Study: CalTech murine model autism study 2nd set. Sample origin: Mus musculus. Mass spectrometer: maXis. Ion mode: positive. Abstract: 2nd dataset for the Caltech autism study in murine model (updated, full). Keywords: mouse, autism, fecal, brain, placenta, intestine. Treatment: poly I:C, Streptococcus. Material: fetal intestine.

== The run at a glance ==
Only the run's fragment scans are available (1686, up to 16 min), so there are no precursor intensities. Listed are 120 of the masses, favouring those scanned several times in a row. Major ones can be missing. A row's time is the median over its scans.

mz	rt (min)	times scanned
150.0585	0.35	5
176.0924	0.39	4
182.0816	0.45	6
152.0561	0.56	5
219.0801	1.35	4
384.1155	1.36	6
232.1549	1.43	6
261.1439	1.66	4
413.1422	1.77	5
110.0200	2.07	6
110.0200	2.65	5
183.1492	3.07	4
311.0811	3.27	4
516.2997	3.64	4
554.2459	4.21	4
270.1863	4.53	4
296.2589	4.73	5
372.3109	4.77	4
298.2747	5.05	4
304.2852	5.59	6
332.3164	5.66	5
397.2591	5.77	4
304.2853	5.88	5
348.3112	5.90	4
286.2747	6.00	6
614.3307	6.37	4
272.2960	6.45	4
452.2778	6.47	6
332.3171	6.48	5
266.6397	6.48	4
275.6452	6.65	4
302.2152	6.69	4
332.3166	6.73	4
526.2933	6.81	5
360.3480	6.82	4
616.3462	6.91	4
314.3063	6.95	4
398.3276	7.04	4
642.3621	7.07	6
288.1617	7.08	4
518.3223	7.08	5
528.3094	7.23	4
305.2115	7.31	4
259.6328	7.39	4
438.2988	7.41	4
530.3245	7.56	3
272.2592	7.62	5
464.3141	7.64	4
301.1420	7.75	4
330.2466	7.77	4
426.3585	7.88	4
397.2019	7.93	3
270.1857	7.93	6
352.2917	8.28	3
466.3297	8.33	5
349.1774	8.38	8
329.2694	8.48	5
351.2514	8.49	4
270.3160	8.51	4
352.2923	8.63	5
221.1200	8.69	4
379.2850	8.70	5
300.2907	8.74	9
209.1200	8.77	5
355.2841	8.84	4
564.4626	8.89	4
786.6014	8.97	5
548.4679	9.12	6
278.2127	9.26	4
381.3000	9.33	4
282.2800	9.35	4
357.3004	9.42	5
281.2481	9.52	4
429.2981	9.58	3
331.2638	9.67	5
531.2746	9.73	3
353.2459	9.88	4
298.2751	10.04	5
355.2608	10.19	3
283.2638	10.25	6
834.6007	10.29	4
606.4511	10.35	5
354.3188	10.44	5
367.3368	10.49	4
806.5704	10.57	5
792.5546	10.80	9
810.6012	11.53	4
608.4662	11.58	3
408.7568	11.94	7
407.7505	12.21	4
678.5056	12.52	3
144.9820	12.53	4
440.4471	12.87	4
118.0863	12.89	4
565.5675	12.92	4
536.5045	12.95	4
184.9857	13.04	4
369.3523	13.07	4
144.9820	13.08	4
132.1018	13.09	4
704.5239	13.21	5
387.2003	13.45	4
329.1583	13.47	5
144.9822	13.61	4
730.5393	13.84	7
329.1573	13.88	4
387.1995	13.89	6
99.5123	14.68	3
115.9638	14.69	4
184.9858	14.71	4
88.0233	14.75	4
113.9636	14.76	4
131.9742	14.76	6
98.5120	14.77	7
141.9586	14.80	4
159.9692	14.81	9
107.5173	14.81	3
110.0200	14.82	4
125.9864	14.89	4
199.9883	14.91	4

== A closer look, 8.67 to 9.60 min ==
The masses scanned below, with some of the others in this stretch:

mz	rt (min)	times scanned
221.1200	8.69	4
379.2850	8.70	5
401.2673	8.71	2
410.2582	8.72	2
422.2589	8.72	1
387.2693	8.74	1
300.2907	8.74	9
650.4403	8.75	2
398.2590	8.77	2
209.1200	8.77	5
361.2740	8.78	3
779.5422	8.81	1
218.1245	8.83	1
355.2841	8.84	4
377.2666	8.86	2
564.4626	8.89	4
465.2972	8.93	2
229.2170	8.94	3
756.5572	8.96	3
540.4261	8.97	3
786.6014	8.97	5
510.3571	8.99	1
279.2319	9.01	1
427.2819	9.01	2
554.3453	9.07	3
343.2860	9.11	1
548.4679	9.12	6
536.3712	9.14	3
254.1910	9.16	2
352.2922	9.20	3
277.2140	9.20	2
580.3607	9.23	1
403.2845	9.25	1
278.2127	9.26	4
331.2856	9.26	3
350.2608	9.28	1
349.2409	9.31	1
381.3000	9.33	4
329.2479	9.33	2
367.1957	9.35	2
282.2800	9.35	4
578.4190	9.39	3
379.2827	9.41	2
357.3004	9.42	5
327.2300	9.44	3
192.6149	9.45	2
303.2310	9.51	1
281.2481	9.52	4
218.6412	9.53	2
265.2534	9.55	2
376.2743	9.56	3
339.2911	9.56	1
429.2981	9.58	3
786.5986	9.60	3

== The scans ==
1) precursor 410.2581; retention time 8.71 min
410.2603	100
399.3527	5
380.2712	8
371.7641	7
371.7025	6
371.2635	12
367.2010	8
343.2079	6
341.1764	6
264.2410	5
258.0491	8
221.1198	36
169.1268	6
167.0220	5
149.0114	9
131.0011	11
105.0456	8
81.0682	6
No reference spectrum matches. No confident formula.

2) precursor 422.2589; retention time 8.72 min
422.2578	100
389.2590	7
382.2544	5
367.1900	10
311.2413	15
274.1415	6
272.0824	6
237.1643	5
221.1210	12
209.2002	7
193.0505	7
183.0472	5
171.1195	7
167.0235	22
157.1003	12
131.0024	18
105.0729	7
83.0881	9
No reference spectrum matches. No confident formula.

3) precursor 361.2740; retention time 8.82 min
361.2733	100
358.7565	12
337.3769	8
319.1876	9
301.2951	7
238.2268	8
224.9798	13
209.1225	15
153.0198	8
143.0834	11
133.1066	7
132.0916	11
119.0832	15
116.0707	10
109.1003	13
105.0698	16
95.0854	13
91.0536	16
The ion is C23H37O3+.

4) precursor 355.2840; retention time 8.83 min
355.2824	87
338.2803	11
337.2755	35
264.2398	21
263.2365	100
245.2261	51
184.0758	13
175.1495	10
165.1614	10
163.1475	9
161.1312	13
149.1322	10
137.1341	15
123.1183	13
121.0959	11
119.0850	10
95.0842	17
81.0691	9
The ion is C21H39O4+. This scan alone may not settle the call.

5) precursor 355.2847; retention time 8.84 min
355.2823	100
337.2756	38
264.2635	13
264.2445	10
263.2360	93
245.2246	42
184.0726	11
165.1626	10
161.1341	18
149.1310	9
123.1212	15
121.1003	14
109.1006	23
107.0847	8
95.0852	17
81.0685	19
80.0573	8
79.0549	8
The ion is C21H39O4+. This scan alone may not settle the call.

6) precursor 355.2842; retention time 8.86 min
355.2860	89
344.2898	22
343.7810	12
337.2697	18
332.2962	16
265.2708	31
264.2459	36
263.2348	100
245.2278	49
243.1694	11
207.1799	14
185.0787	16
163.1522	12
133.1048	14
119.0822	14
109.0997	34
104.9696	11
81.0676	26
The ion is C21H39O4+.

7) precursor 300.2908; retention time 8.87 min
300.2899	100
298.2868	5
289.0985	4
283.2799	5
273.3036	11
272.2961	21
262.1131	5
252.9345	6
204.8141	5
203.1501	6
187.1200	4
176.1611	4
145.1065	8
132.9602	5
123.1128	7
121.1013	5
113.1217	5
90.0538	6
Tentative composition C18H38NO2+.

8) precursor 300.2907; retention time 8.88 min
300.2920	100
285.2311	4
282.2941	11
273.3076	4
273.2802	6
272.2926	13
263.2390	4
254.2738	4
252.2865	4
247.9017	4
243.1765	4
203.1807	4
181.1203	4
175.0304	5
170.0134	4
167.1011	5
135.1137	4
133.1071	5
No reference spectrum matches. No confident formula. Mass differences fit HCN to 273.2802, CH4S to 252.2865.

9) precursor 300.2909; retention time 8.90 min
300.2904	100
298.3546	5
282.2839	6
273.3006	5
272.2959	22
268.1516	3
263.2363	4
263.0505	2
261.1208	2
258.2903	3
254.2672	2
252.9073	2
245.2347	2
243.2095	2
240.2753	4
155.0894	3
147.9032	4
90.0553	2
The ion is C18H38NO2+. This scan alone may not settle the call.

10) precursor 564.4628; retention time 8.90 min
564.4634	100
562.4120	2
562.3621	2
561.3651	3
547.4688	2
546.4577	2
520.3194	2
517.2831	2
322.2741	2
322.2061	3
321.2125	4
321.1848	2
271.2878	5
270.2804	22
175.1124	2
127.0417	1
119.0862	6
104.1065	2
Tentative composition C34H62NO5+.

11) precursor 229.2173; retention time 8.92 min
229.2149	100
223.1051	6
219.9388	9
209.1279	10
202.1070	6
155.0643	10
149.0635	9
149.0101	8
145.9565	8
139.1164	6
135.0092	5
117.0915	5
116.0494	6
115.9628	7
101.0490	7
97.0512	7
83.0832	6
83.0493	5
Tentative composition C14H29O2+. This scan alone may not settle the call.

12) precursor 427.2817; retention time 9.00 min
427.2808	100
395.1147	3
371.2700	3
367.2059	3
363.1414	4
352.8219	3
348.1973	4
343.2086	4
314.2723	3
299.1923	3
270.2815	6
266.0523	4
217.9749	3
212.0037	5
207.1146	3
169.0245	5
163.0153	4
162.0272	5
Tentative composition C25H40NaO4+. This ion alone may not settle the call.

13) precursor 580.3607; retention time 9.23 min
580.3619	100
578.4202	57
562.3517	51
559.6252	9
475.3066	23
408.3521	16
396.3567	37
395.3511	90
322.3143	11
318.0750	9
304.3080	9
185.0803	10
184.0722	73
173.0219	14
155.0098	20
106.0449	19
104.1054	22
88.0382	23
Probably LPS 22:1, C28H54NO9P, as [M+H]+.
Peak assignments: 580.3619 C28H55NO9P+ (precursor); 562.3517 C28H53NO8P+ loss of H2O; 475.3066 C28H43O6+; 395.3511 C25H47O3+; 185.0803 C9H13O4+; 173.0219 C3H10O6P+; 155.0098 C3H8O5P+

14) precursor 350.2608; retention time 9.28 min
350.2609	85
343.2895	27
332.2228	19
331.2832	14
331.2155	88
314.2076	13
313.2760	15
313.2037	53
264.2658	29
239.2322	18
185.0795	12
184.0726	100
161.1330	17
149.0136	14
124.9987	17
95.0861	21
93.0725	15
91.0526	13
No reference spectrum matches. No confident formula. Small ions: 161.1330 C12H17+.

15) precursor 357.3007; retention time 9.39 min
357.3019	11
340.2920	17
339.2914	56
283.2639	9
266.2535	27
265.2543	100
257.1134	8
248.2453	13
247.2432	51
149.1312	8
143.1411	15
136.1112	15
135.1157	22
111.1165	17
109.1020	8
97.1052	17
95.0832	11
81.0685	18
The ion is C21H41O4+. This scan alone may not settle the call.

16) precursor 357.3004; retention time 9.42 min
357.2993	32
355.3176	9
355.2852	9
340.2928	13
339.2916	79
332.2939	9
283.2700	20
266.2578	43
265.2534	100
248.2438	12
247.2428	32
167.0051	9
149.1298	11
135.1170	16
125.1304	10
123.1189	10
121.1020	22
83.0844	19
The ion is C21H41O4+. This scan alone may not settle the call.

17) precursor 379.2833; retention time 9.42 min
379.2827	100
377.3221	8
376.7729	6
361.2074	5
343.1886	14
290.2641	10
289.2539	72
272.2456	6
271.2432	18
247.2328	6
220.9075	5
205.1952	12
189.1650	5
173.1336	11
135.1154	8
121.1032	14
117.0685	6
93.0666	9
Tentative composition C21H40NaO4+. This scan alone may not settle the call.

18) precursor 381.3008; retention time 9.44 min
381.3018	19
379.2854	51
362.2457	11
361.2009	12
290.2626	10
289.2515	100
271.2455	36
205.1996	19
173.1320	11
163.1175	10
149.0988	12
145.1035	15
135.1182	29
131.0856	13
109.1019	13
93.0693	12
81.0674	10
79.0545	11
Probably MG 20:3, C23H40O4, as [M+H]+.

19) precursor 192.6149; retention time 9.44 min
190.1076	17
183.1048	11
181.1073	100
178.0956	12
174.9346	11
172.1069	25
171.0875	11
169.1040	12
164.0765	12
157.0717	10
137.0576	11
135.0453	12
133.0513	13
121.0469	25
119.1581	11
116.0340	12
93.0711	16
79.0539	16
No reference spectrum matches. No confident formula.

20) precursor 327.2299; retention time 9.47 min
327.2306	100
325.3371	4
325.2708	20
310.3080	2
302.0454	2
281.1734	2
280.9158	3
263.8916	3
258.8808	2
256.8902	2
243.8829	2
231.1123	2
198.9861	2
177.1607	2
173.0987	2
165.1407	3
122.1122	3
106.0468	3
The ion is C20H32NaO2+. This ion alone may not settle the call.

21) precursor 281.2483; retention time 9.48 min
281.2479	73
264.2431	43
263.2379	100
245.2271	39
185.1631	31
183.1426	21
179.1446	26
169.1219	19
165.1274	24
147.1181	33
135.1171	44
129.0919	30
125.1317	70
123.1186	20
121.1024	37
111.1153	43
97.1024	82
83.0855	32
A weak lead: FA 18:2, C18H32O2, [M+H]+.

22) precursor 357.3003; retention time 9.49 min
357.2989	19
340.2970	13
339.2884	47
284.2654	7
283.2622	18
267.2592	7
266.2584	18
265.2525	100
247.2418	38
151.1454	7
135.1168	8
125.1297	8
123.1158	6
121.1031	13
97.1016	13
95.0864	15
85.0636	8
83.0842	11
The ion is C21H41O4+. This scan alone may not settle the call.
Peak assignments: 357.2989 C21H41O4+ (precursor); 339.2884 C21H39O3+ loss of H2O; 283.2622 C18H35O2+ loss of C3H6O2; 265.2525 C18H33O+ loss of C3H8O3; 247.2418 C18H31+; 135.1168 C10H15+; 123.1158 C9H15+; 97.1016 C7H13+; 95.0864 C7H11+

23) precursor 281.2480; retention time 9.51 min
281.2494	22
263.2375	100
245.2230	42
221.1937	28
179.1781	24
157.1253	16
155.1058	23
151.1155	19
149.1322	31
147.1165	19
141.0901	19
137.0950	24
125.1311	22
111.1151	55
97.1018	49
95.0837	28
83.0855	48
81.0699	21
The ion is C18H33O2+.

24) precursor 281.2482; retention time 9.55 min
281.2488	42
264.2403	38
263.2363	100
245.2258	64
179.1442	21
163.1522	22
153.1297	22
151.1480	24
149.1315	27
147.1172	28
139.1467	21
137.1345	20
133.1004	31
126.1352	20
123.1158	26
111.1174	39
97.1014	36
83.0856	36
The ion is C18H33O2+.

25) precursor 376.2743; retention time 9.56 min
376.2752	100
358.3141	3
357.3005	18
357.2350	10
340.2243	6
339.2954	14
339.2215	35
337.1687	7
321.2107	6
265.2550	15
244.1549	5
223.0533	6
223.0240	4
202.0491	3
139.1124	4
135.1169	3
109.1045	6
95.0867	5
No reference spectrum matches. No confident formula. Small ions: 135.1169 C10H15+.

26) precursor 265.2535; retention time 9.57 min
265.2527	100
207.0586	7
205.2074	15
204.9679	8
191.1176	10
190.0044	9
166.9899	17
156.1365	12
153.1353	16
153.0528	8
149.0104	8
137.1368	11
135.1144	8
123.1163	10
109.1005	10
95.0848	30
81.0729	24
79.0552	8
The ion is C18H33O+. This scan alone may not settle the call.

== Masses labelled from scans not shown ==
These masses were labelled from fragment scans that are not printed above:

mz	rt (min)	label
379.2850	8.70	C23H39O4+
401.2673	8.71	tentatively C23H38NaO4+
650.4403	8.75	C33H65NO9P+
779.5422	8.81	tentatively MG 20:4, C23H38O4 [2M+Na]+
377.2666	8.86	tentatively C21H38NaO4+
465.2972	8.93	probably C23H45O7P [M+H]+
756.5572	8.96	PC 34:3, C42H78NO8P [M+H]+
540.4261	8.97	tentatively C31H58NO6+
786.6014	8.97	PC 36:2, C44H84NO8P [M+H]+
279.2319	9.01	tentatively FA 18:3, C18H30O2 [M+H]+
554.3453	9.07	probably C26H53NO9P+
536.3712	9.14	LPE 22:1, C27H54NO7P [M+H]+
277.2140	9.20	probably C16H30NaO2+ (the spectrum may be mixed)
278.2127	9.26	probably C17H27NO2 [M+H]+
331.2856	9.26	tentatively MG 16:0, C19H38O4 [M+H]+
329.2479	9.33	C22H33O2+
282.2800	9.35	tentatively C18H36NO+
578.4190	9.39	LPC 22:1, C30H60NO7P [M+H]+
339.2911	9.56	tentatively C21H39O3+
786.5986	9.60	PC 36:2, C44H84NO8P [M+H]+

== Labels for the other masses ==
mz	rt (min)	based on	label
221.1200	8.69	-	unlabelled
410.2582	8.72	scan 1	unlabelled
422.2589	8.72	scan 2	unlabelled
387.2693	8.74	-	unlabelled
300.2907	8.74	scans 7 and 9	tentatively C18H38NO2+
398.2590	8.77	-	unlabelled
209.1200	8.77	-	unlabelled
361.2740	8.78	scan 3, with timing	probably [M+H-H2O]+ of the molecule that gives 779.5422 (tentatively MG 20:4)
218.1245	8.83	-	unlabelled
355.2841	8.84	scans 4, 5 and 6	probably C21H39O4+
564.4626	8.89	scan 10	tentatively C34H62NO5+
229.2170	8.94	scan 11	tentatively C14H29O2+
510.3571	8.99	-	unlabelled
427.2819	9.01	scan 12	tentatively C25H40NaO4+
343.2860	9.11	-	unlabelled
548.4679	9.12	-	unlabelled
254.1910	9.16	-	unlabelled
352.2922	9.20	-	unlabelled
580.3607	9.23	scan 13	likely LPS 22:1, C28H54NO9P [M+H]+
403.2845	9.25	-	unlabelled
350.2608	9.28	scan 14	unlabelled
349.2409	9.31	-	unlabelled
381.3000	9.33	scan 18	likely MG 20:3, C23H40O4 [M+H]+
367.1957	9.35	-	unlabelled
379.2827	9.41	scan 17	tentatively C21H40NaO4+
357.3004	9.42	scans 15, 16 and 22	probably C21H41O4+
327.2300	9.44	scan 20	probably C20H32NaO2+
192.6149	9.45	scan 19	unlabelled
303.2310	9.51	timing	probably [M+Na]+ of the molecule that gives 281.2481 (tentatively FA 18:2)
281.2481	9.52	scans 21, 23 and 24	tentatively FA 18:2, C18H32O2 [M+H]+
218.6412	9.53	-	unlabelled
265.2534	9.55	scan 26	probably C18H33O+
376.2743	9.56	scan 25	unlabelled
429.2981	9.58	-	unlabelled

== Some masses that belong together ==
- At 8.81 min, 2 masses probably come from one molecule, tentatively MG 20:4 (C23H38O4): 779.5422 [2M+Na]+ and 361.2740 [M+H-H2O]+.
- At 9.52 min, 2 masses probably come from one molecule, tentatively FA 18:2 (C18H32O2): 281.2481 [M+H]+ and 303.2310 [M+Na]+.